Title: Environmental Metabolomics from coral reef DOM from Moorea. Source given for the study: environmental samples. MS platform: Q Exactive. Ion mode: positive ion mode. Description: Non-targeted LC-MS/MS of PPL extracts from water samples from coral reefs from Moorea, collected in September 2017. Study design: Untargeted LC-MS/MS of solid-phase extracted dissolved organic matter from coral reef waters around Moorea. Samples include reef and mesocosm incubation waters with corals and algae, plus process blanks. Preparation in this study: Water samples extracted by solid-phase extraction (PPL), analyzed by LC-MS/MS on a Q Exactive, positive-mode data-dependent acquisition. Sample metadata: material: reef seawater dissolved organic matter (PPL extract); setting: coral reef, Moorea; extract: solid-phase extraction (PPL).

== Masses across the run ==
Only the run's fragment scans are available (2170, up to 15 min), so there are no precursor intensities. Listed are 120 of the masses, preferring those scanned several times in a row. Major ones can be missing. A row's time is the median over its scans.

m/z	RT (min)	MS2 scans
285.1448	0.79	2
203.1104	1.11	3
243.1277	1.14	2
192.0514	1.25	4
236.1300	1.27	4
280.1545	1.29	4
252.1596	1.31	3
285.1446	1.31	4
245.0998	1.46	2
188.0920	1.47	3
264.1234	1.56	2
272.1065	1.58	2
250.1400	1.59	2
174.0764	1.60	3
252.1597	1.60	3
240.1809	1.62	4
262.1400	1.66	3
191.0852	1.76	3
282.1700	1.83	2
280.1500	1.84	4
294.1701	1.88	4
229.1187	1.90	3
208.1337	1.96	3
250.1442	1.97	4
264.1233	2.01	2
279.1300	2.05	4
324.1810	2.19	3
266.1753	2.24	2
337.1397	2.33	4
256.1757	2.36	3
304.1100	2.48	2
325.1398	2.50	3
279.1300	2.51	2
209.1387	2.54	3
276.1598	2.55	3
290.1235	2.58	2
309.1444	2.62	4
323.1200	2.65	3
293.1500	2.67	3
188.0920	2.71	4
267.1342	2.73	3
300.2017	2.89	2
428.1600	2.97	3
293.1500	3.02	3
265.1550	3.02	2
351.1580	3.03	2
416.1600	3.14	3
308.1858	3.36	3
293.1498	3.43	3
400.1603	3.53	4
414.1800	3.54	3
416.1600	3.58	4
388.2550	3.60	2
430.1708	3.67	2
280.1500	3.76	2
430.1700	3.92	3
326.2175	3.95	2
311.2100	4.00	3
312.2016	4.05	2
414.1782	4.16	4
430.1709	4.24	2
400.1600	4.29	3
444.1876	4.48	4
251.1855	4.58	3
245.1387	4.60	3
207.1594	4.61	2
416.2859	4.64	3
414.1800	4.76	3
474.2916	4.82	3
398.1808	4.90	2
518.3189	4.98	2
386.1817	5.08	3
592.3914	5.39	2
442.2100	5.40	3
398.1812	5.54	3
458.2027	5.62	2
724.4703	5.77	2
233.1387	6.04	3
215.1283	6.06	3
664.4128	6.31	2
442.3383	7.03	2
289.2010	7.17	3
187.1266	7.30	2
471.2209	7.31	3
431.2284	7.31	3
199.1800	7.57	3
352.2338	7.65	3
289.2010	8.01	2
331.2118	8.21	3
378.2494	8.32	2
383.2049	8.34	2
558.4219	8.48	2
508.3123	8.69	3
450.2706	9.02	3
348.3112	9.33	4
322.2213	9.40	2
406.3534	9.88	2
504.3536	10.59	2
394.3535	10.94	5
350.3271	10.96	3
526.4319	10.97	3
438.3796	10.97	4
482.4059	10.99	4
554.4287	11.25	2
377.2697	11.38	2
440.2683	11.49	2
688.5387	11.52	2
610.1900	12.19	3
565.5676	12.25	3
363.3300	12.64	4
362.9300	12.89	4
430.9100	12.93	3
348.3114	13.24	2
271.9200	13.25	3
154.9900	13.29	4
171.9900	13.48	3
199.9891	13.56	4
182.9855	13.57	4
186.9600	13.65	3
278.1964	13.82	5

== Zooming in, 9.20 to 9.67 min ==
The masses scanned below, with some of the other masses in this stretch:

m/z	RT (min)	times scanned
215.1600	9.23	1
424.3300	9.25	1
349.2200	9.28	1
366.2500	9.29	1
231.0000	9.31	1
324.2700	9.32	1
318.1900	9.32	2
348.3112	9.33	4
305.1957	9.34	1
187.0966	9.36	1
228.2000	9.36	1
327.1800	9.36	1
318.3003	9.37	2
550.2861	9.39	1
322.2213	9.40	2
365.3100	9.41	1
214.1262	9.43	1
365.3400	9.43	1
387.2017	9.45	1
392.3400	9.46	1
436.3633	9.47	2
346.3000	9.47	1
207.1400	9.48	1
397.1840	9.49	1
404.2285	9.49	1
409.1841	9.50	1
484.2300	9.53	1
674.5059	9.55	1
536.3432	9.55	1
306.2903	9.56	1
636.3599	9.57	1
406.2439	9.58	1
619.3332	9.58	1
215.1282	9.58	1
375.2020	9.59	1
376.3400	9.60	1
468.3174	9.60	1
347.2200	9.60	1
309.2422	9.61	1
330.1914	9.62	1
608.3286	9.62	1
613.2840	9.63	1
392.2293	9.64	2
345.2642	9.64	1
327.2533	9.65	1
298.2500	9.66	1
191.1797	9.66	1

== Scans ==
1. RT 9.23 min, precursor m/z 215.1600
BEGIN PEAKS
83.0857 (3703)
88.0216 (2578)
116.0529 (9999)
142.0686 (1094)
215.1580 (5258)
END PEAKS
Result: C11H23N2S+; most likely C11H22N2S as [M+H]+. No structure assigned.
Peaks:
  215.1580 = C11H23N2S+ precursor
  142.0686 = C7H12NS+
  116.0529 = C5H10NS+
  88.0216 = C3H6NS+
  83.0857 = C6H11+

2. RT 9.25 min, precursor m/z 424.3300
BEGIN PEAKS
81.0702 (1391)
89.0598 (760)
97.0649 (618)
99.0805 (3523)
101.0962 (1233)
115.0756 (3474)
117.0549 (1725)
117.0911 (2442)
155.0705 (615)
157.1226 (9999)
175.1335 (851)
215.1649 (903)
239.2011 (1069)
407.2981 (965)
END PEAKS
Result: By mass alone: 157.1226 C9H17O2+, 155.0705 C8H11O3+, 117.0911 C6H13O2+, 117.0549 C5H9O3+, 115.0756 C6H11O2+, 101.0962 C6H13O+, 99.0805 C6H11O+, 97.0649 C6H9O+, 89.0598 C4H9O2+, 81.0702 C6H9+. No confident formula. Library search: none.

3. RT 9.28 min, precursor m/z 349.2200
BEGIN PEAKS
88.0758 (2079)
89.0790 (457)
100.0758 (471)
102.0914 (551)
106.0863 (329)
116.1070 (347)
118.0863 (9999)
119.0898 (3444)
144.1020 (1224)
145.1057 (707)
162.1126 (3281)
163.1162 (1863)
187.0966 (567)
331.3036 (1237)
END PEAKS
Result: By mass alone: 162.1126 C7H16NO3+, 144.1020 C7H14NO2+, 118.0863 C5H12NO2+, 102.0914 C5H12NO+, 88.0758 C4H10NO+. No confident formula. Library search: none.

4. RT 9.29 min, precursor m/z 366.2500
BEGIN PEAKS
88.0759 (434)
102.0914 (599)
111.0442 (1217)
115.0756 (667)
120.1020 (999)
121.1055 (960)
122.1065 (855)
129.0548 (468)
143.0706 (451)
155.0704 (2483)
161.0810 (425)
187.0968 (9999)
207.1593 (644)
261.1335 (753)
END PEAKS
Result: C17H36NO7+; most likely C17H32O7 as [M+NH4]+. No structure assigned.
Peaks:
  207.1593 = C10H23O4+
  187.0968 = C9H15O4+
  161.0810 = C7H13O4+
  155.0704 = C8H11O3+
  143.0706 = C7H11O3+
  129.0548 = C6H9O3+
  115.0756 = C6H11O2+
  111.0442 = C6H7O2+
Candidates for C17H32O7 [M+NH4]+, with the chance of each:
  CCCCOCCOCCOCCOC(=O)CCCCC(=O)OC (in silico): 0.15
  not listed: 0.85

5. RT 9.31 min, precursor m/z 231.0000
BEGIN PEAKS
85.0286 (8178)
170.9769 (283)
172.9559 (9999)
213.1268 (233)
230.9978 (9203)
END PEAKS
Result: C10H9Cl2O2+; most likely C10H8Cl2O2 as [M+H]+. No structure assigned.
Peaks:
  230.9978 = C10H9Cl2O2+ precursor
  172.9559 = C7H3Cl2O+
  85.0286 = C4H5O2+
Candidates for C10H8Cl2O2 [M+H]+, with the chance of each:
  1-(2,4-dichlorophenyl)butane-1,3-dione, CC(=O)CC(=O)c1ccc(Cl)cc1Cl: 0.06
  1-(2,6-dichlorophenyl)butane-1,3-dione, CC(=O)CC(=O)c1c(Cl)cccc1Cl: 0.05
  not listed: 0.89

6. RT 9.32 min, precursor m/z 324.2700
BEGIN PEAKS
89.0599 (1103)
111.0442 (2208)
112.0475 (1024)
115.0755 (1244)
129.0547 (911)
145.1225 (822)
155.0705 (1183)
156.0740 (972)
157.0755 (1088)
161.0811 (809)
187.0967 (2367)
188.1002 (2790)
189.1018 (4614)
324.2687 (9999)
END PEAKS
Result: By mass alone: 115.0755 C6H11O2+, 111.0442 C6H7O2+, 89.0599 C4H9O2+. Commonly read as 89.0599 (polyethylene glycol unit), though other structures fit. No confident formula. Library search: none.

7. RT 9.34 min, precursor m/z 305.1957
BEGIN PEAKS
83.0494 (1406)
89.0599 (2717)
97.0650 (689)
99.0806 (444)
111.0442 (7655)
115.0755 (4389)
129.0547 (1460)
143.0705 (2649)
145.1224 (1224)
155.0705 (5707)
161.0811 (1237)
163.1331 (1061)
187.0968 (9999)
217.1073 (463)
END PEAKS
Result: C15H29O6+; most likely C15H28O6 as [M+H]+. No structure assigned. Likely class: Fatty Acyls.
Peaks:
  217.1073 = C10H17O5+
  187.0968 = C9H15O4+
  163.1331 = C8H19O3+
  161.0811 = C7H13O4+
  155.0705 = C8H11O3+
  145.1224 = C8H17O2+
  143.0705 = C7H11O3+
  129.0547 = C6H9O3+
  115.0755 = C6H11O2+
  111.0442 = C6H7O2+
  99.0806 = C6H11O+
  97.0650 = C6H9O+
  89.0599 = C4H9O2+
  83.0494 = C5H7O+

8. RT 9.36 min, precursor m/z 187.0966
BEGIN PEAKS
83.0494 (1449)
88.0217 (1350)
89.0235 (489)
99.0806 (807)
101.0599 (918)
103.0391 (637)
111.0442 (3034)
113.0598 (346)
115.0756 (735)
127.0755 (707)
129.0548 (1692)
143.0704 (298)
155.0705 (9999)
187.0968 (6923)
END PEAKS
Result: C9H15O4+; most likely C9H14O4 as [M+H]+. No structure assigned.
Peaks:
  187.0968 = C9H15O4+ precursor
  155.0705 = C8H11O3+
  129.0548 = C6H9O3+
  127.0755 = C7H11O2+
  115.0756 = C6H11O2+
  111.0442 = C6H7O2+
  103.0391 = C4H7O3+
  101.0599 = C5H9O2+
  99.0806 = C6H11O+
  83.0494 = C5H7O+

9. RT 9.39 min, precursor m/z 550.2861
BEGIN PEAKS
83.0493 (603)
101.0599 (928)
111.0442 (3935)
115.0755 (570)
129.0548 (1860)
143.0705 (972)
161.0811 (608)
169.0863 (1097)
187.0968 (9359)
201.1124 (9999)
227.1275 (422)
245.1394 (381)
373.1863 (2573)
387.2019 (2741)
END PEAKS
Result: C25H44NO12+; most likely C25H40O12 as [M+NH4]+. No structure assigned. Likely class: Carboxylic acids and derivatives.
Peaks:
  387.2019 = C19H31O8+
  373.1863 = C18H29O8+
  227.1275 = C12H19O4+
  201.1124 = C10H17O4+
  187.0968 = C9H15O4+
  169.0863 = C9H13O3+
  161.0811 = C7H13O4+
  143.0705 = C7H11O3+
  129.0548 = C6H9O3+
  115.0755 = C6H11O2+
  111.0442 = C6H7O2+
  101.0599 = C5H9O2+
  83.0493 = C5H7O+

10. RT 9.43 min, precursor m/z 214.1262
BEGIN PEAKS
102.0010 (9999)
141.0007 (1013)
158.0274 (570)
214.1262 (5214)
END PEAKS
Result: C11H19NOS, seen as [M+H]+; assigned to Octhilinone, CCCCCCCCn1sccc1=O.
Peaks:
  214.1262 = C11H20NOS+ precursor
  102.0010 = C3H4NOS+
Candidates for C11H19NOS [M+H]+, with the chance of each:
  Octhilinone, CCCCCCCCn1sccc1=O: 0.97
  not listed: 0.03

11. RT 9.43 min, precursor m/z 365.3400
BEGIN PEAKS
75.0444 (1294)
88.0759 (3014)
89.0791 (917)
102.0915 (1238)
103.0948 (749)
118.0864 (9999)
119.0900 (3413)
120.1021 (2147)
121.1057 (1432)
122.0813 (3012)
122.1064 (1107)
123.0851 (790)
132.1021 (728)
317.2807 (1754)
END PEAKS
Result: By mass alone: 132.1021 C6H14NO2+, 122.0813 C4H12NO3+, 120.1021 C5H14NO2+, 118.0864 C5H12NO2+, 102.0915 C5H12NO+, 88.0759 C4H10NO+, 75.0444 C3H7O2+. No confident formula. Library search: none.

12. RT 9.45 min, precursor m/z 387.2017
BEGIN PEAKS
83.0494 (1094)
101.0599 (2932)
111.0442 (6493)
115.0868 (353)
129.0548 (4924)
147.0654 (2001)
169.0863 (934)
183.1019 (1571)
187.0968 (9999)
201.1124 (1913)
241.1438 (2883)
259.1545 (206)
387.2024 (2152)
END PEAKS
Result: The ion is C19H31O8+.
Peaks:
  387.2024 = C19H31O8+ precursor
  241.1438 = C13H21O4+
  201.1124 = C10H17O4+
  187.0968 = C9H15O4+
  183.1019 = C10H15O3+
  169.0863 = C9H13O3+
  147.0654 = C6H11O4+
  129.0548 = C6H9O3+
  111.0442 = C6H7O2+
  101.0599 = C5H9O2+
  83.0494 = C5H7O+

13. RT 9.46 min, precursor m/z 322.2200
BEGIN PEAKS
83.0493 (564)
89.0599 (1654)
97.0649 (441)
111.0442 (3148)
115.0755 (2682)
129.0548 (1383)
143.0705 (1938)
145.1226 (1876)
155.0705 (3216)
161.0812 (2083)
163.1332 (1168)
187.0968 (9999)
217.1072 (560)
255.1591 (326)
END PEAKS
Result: Comes out with scan 7, and together they fit one molecule, C15H28O6, as [M+H]+ there and [M+NH4]+ here. Going by this scan only: By mass alone: 115.0755 C6H11O2+, 111.0442 C6H7O2+, 89.0599 C4H9O2+, 83.0493 C5H7O+. Commonly read as 89.0599 (polyethylene glycol unit), though other structures fit. No confident formula. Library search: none.

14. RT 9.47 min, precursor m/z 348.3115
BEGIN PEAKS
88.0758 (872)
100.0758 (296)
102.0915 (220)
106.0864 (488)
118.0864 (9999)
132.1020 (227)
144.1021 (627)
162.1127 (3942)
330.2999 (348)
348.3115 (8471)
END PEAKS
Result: C19H42NO4+; most likely C19H41NO4 as [M+H]+. No structure assigned. Likely class: Organooxygen compounds.
Peaks:
  348.3115 = C19H42NO4+ precursor
  162.1127 = C7H16NO3+
  144.1021 = C7H14NO2+
  118.0864 = C5H12NO2+
  106.0864 = C4H12NO2+
  88.0758 = C4H10NO+
Candidates for C19H41NO4 [M+H]+, with the chance of each:
  1-[bis(2-hydroxyethyl)amino]-3-dodecoxypropan-2-ol, CCCCCCCCCCCCOCC(O)CN(CCO)CCO: 0.47
  not listed: 0.53

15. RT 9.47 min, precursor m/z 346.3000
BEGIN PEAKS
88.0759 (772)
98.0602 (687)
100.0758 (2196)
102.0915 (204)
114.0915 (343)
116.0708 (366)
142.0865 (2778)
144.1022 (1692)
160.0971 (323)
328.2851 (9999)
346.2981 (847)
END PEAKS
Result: By mass alone: 144.1022 C7H14NO2+, 142.0865 C7H12NO2+, 100.0758 C5H10NO+, 98.0602 C5H8NO+, 88.0759 C4H10NO+. No confident formula. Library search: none.

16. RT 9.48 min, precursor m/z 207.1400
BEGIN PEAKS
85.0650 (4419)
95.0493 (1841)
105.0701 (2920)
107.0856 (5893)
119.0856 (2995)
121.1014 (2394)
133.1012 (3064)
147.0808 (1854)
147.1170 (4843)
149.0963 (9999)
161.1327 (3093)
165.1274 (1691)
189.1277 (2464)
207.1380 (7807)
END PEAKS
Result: The ion is C13H19O2+.
Peaks:
  207.1380 = C13H19O2+ precursor
  189.1277 = C13H17O+
  165.1274 = C11H17O+
  161.1327 = C12H17+
  149.0963 = C10H13O+
  147.1170 = C11H15+
  147.0808 = C10H11O+
  133.1012 = C10H13+
  121.1014 = C9H13+
  119.0856 = C9H11+
  107.0856 = C8H11+
  105.0701 = C8H9+
  95.0493 = C6H7O+
  85.0650 = C5H9O+

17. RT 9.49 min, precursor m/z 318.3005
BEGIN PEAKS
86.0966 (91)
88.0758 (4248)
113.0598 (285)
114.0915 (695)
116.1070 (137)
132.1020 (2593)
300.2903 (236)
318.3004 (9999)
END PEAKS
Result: The ion is C18H40NO3+. Likely class: Organooxygen compounds.
Peaks:
  318.3004 = C18H40NO3+ precursor
  300.2903 = C18H38NO2+
  132.1020 = C6H14NO2+
  114.0915 = C6H12NO+
  113.0598 = C6H9O2+
  88.0758 = C4H10NO+

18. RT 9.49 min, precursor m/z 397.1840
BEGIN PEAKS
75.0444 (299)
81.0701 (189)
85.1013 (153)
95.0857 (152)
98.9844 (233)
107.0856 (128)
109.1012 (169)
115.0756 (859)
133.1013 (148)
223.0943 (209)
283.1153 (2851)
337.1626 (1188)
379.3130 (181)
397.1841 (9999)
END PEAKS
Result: [M+Na]+ of C18H30O8; a weak lead is bis(4-acetyloxybutan-2-yl) hexanedioate, CC(=O)OCCC(C)OC(=O)CCCCC(=O)OC(C)CCOC(C)=O or something close to it.
Peaks:
  397.1841 = C18H30NaO8+ precursor
  337.1626 = C16H26NaO6+
  283.1153 = C12H20NaO6+
  223.0943 = C10H16NaO4+
  133.1013 = C10H13+
  115.0756 = C6H11O2+
  109.1012 = C8H13+
  107.0856 = C8H11+
  95.0857 = C7H11+
  85.1013 = C6H13+
  81.0701 = C6H9+
  75.0444 = C3H7O2+

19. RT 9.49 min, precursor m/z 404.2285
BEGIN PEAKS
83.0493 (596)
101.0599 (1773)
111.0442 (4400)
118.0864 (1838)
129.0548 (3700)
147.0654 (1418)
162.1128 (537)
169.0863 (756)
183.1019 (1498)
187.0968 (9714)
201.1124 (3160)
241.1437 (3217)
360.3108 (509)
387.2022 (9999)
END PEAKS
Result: The ion is C19H34NO8+.
Peaks:
  387.2022 = C19H31O8+
  241.1437 = C13H21O4+
  201.1124 = C10H17O4+
  187.0968 = C9H15O4+
  183.1019 = C10H15O3+
  169.0863 = C9H13O3+
  162.1128 = C7H16NO3+
  147.0654 = C6H11O4+
  129.0548 = C6H9O3+
  111.0442 = C6H7O2+
  101.0599 = C5H9O2+
  83.0493 = C5H7O+

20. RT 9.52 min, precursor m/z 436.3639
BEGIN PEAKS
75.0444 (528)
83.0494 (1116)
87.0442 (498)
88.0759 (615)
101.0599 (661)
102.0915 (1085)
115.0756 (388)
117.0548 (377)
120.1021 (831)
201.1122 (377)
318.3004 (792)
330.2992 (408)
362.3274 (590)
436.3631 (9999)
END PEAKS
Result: Tentative composition C23H50NO6+. Another ion of the same compound would help confirm this.
Peaks:
  436.3631 = C23H50NO6+ precursor
  362.3274 = C20H44NO4+
  318.3004 = C18H40NO3+
  201.1122 = C10H17O4+
  120.1021 = C5H14NO2+
  117.0548 = C5H9O3+
  115.0756 = C6H11O2+
  102.0915 = C5H12NO+
  101.0599 = C5H9O2+
  88.0759 = C4H10NO+
  87.0442 = C4H7O2+
  83.0494 = C5H7O+
  75.0444 = C3H7O2+

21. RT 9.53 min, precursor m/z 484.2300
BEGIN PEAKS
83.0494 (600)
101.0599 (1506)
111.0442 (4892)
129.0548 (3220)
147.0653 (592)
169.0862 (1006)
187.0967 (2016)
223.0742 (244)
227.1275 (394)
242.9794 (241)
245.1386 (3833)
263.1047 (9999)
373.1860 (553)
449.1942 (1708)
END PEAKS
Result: By mass alone: 169.0862 C9H13O3+, 147.0653 C6H11O4+, 129.0548 C6H9O3+, 111.0442 C6H7O2+, 101.0599 C5H9O2+, 83.0494 C5H7O+. No confident formula. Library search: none.

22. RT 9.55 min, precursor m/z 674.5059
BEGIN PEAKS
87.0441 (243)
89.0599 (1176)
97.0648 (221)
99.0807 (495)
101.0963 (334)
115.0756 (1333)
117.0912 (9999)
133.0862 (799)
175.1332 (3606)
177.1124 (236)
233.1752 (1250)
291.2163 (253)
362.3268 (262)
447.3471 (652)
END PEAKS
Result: Likely PPG (11), CC(O)COC(C)COC(C)COC(C)COC(C)COC(C)COC(C)COC(C)COC(C)COC(C)COC(C)CO (C33H68O12, [M+NH4]+). Likely class: Organooxygen compounds.
Peaks:
  233.1752 = C12H25O4+
  175.1332 = C9H19O3+
  133.0862 = C6H13O3+
  117.0912 = C6H13O2+
  115.0756 = C6H11O2+
  99.0807 = C6H11O+
  89.0599 = C4H9O2+ (piece *COC(C)CO)
Candidates for C33H68O12 [M+NH4]+, with the chance of each:
  PPG (11), CC(O)COC(C)COC(C)COC(C)COC(C)COC(C)COC(C)COC(C)COC(C)COC(C)COC(C)CO: 0.70
  not listed: 0.30

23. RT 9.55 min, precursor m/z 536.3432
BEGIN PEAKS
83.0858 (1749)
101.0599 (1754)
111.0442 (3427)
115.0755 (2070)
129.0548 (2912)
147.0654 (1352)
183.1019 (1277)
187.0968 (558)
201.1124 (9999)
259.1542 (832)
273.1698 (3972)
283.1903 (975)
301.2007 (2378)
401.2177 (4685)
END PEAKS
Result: Formula candidates: C26H50NO10+ 0.75. Assuming C26H50NO10+: assigned ions: 301.2007 C16H29O5+, 283.1903 C16H27O4+, 273.1698 C14H25O5+, 259.1542 C13H23O5+, 201.1124 C10H17O4+, 187.0968 C9H15O4+, 183.1019 C10H15O3+, 147.0654 C6H11O4+, 129.0548 C6H9O3+, 115.0755 C6H11O2+, 111.0442 C6H7O2+, 101.0599 C5H9O2+, 83.0858 C6H11+. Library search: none.

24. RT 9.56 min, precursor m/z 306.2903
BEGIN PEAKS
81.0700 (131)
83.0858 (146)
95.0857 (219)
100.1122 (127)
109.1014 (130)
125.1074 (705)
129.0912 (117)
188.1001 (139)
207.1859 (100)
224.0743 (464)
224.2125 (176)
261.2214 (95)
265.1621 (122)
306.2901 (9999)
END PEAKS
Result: Likely 1,2,3-tricyclohexylguanidine, C1CCC(N=C(NC2CCCCC2)NC2CCCCC2)CC1 (C19H35N3, [M+H]+).
Peaks:
  306.2901 = C19H36N3+ precursor
  224.2125 = C13H26N3+
  207.1859 = C13H23N2+ (piece *C(=NC1CCCCC1)NC1CCCCC1)
  125.1074 = C7H13N2+
  109.1014 = C8H13+
  100.1122 = C6H14N+ (piece *NC1CCCCC1)
  95.0857 = C7H11+
  83.0858 = C6H11+ (piece *C1CCCCC1)
  81.0700 = C6H9+

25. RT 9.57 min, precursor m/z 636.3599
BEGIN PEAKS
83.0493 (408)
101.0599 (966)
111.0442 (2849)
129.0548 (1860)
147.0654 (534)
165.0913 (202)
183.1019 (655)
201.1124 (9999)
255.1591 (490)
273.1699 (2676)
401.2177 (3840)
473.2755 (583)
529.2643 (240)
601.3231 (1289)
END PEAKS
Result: C30H54NO13+; most likely C30H50O13 as [M+NH4]+. No structure assigned.
Peaks:
  601.3231 = C30H49O12+
  473.2755 = C24H41O9+
  401.2177 = C20H33O8+
  273.1699 = C14H25O5+
  255.1591 = C14H23O4+
  201.1124 = C10H17O4+
  183.1019 = C10H15O3+
  147.0654 = C6H11O4+
  129.0548 = C6H9O3+
  111.0442 = C6H7O2+
  101.0599 = C5H9O2+
  83.0493 = C5H7O+
Candidates for C30H50O13 [M+NH4]+, with the chance of each:
  O=C(O)CCCCC(=O)OCCCCOC(=O)CCCCC(=O)OCCCCOC(=O)CCCCC(=O)OCCCCO (in silico): 0.19
  not listed: 0.81

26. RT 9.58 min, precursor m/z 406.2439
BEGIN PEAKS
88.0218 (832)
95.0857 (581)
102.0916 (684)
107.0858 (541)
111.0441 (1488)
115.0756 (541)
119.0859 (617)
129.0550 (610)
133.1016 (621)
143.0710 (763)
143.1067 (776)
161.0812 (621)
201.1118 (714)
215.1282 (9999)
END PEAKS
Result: Tentative composition C19H36NO8+.
Peaks:
  215.1282 = C11H19O4+
  201.1118 = C10H17O4+
  161.0812 = C7H13O4+
  143.1067 = C8H15O2+
  143.0710 = C7H11O3+
  133.1016 = C10H13+
  129.0550 = C6H9O3+
  119.0859 = C9H11+
  115.0756 = C6H11O2+
  111.0441 = C6H7O2+
  107.0858 = C8H11+
  102.0916 = C5H12NO+
  95.0857 = C7H11+

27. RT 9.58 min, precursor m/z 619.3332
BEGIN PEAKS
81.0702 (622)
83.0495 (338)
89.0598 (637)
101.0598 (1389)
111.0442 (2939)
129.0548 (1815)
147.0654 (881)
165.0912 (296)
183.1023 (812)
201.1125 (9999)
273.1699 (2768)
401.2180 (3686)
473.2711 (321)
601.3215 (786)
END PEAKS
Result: Appears at about the same time as scan 25, and together they fit one molecule, C30H50O13, as [M+NH4]+ there and [M+H]+ here. That would make the ion C30H51O13+.
Peaks:
  601.3215 = C30H49O12+
  401.2180 = C20H33O8+
  273.1699 = C14H25O5+
  201.1125 = C10H17O4+
  183.1023 = C10H15O3+
  147.0654 = C6H11O4+
  129.0548 = C6H9O3+
  111.0442 = C6H7O2+
  101.0598 = C5H9O2+
  89.0598 = C4H9O2+
  81.0702 = C6H9+

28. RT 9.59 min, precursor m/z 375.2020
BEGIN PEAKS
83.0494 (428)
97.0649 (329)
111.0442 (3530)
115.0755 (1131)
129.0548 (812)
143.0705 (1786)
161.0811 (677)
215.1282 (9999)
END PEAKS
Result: The ion is C18H31O8+.
Peaks:
  215.1282 = C11H19O4+
  161.0811 = C7H13O4+
  143.0705 = C7H11O3+
  129.0548 = C6H9O3+
  115.0755 = C6H11O2+
  111.0442 = C6H7O2+
  83.0494 = C5H7O+

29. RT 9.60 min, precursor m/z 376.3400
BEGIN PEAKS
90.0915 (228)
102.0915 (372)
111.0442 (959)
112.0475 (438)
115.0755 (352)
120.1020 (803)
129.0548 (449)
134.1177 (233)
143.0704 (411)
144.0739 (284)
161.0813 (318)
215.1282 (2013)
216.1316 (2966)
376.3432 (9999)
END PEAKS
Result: By mass alone: 161.0813 C7H13O4+, 143.0704 C7H11O3+, 134.1177 C6H16NO2+, 129.0548 C6H9O3+, 120.1020 C5H14NO2+, 115.0755 C6H11O2+, 111.0442 C6H7O2+, 102.0915 C5H12NO+, 90.0915 C4H12NO+. No confident formula. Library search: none.

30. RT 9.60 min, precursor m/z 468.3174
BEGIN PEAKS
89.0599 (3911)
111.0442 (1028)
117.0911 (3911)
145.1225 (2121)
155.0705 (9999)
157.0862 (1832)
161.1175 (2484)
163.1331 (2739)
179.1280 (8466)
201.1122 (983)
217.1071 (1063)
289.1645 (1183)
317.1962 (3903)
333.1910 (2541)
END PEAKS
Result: C22H46NO9+; most likely C22H42O9 as [M+NH4]+. No structure assigned.
Peaks:
  217.1071 = C10H17O5+
  201.1122 = C10H17O4+
  179.1280 = C8H19O4+
  163.1331 = C8H19O3+
  161.1175 = C8H17O3+
  157.0862 = C8H13O3+
  155.0705 = C8H11O3+
  145.1225 = C8H17O2+
  117.0911 = C6H13O2+
  111.0442 = C6H7O2+
  89.0599 = C4H9O2+
Candidates for C22H42O9 [M+NH4]+, with the chance of each:
  CCCCOCCOCCOC(=O)CCCCC(=O)OCCOCCOCCOCC (in silico): 0.12
  CCCCOCCOCCOC(=O)CCCCC(=O)OCCOCCOCCCCO (in silico): 0.03
  not listed: 0.85

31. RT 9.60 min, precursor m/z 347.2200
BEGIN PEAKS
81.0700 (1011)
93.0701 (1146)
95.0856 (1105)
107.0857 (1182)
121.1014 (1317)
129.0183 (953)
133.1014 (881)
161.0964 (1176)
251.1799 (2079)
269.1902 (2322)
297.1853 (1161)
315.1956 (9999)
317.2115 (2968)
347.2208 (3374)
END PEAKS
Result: By mass alone: 133.1014 C10H13+, 129.0183 C5H5O4+, 121.1014 C9H13+, 107.0857 C8H11+, 95.0856 C7H11+, 93.0701 C7H9+, 81.0700 C6H9+. No confident formula. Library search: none.

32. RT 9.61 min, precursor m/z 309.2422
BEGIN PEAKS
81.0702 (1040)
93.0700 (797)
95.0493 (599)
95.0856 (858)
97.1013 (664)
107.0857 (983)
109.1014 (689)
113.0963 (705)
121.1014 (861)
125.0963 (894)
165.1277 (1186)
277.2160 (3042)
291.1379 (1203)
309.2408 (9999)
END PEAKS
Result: Losses from the precursor: CH4O to 277.2160. By mass alone: 165.1277 C11H17O+, 125.0963 C8H13O+, 121.1014 C9H13+, 113.0963 C7H13O+, 109.1014 C8H13+, 107.0857 C8H11+, 97.1013 C7H13+, 95.0856 C7H11+, 95.0493 C6H7O+, 93.0700 C7H9+, 81.0702 C6H9+. No confident formula. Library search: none.

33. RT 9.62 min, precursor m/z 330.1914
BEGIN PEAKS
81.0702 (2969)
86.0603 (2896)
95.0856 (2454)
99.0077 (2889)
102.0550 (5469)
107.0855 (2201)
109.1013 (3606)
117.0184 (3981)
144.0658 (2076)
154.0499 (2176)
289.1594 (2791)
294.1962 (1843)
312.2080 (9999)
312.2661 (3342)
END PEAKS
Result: Tentative composition C16H28NO6+.
Peaks:
  154.0499 = C7H8NO3+
  144.0658 = C6H10NO3+
  117.0184 = C4H5O4+
  109.1013 = C8H13+
  107.0855 = C8H11+
  102.0550 = C4H8NO2+
  99.0077 = C4H3O3+
  95.0856 = C7H11+
  86.0603 = C4H8NO+
  81.0702 = C6H9+

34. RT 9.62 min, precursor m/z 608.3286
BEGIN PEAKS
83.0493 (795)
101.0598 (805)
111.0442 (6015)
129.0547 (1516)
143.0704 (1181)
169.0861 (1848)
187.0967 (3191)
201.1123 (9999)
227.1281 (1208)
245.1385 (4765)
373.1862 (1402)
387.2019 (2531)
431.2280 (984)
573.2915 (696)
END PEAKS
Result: C28H50NO13+; most likely C28H46O13 as [M+NH4]+. No structure assigned.
Peaks:
  573.2915 = C28H45O12+
  431.2280 = C21H35O9+
  387.2019 = C19H31O8+
  373.1862 = C18H29O8+
  245.1385 = C12H21O5+
  227.1281 = C12H19O4+
  201.1123 = C10H17O4+
  187.0967 = C9H15O4+
  169.0861 = C9H13O3+
  143.0704 = C7H11O3+
  129.0547 = C6H9O3+
  111.0442 = C6H7O2+
  101.0598 = C5H9O2+
  83.0493 = C5H7O+

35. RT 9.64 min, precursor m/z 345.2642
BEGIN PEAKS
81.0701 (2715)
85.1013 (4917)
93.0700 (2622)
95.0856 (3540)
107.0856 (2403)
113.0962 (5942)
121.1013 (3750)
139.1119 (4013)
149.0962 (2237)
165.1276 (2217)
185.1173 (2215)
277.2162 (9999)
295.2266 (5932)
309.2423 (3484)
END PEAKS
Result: Tentatively the lipid FA 18:1;O3 methyl ester (C19H36O5, [M+H]+).
Peaks:
  309.2423 = C19H33O3+
  295.2266 = C18H31O3+
  277.2162 = C18H29O2+
  185.1173 = C10H17O3+
  165.1276 = C11H17O+
  149.0962 = C10H13O+
  139.1119 = C9H15O+
  121.1013 = C9H13+
  113.0962 = C7H13O+
  107.0856 = C8H11+
  95.0856 = C7H11+
  93.0700 = C7H9+
  85.1013 = C6H13+
  81.0701 = C6H9+

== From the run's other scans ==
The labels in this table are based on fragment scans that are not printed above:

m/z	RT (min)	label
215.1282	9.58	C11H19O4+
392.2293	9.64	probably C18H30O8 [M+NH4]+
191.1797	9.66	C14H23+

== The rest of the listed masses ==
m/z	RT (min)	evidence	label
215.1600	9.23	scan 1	probably C11H22N2S [M+H]+
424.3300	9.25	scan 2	no label
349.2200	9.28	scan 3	no label
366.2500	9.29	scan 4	probably C17H32O7 [M+NH4]+
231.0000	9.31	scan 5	probably C10H8Cl2O2 [M+H]+
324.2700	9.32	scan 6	no label
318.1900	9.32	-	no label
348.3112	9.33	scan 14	probably C19H41NO4 [M+H]+
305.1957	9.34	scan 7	probably C15H28O6 [M+H]+
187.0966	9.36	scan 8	probably C9H14O4 [M+H]+
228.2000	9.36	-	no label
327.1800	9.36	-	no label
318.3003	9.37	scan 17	C18H40NO3+
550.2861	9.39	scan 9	probably C25H40O12 [M+NH4]+
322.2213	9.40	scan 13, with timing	probably [M+NH4]+ of the molecule that gives 305.1957 (C15H28O6)
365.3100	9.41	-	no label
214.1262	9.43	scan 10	Octhilinone, C11H19NOS [M+H]+, usually a lab contaminant
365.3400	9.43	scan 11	no label
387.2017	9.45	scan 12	C19H31O8+
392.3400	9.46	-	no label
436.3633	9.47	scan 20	tentatively C23H50NO6+
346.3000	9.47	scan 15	no label
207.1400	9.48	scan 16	C13H19O2+
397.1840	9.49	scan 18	tentatively bis(4-acetyloxybutan-2-yl) hexanedioate or an isomer, C18H30O8 [M+Na]+
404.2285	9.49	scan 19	C19H34NO8+
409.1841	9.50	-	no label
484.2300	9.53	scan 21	no label
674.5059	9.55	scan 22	likely PPG (11), C33H68O12 [M+NH4]+, usually a lab contaminant
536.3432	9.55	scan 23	no label
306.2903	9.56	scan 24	likely 1,2,3-tricyclohexylguanidine, C19H35N3 [M+H]+, usually a lab contaminant
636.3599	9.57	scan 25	probably C30H50O13 [M+NH4]+
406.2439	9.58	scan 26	tentatively C19H36NO8+
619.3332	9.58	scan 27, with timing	probably [M+H]+ of the molecule that gives 636.3599 (C30H50O13)
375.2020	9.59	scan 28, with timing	probably [M+H]+ of the molecule that gives 392.2293 (C18H30O8)
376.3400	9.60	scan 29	no label
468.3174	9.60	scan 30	probably C22H42O9 [M+NH4]+
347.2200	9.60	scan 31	no label
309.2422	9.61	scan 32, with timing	probably [M+H-2H2O]+ of the molecule that gives 345.2642 (tentatively FA 18:1;O3 methyl ester)
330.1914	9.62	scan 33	tentatively C16H28NO6+
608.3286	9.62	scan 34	probably C28H46O13 [M+NH4]+
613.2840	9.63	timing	probably [M+Na]+ of the molecule that gives 608.3286 (C28H46O13)
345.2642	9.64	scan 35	tentatively FA 18:1;O3 methyl ester, C19H36O5 [M+H]+
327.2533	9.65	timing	probably [M+H-H2O]+ of the molecule that gives 345.2642 (tentatively FA 18:1;O3 methyl ester)
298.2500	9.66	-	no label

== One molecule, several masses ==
- At 9.34 min, 2 masses probably come from one molecule, C15H28O6: 305.1957 [M+H]+ and 322.2213 [M+NH4]+.
- At 9.57 min, 2 masses probably come from one molecule, C30H50O13: 636.3599 [M+NH4]+ and 619.3332 [M+H]+.
- At 9.62 min, 2 masses probably come from one molecule, C28H46O13: 608.3286 [M+NH4]+ and 613.2840 [M+Na]+.
- At 9.64 min, 2 masses probably come from one molecule, C18H30O8: 392.2293 [M+NH4]+ and 375.2020 [M+H]+.
- At 9.64 min, 3 masses probably come from one molecule, tentatively FA 18:1;O3 methyl ester (C19H36O5): 345.2642 [M+H]+, 327.2533 [M+H-H2O]+ and 309.2422 [M+H-2H2O]+.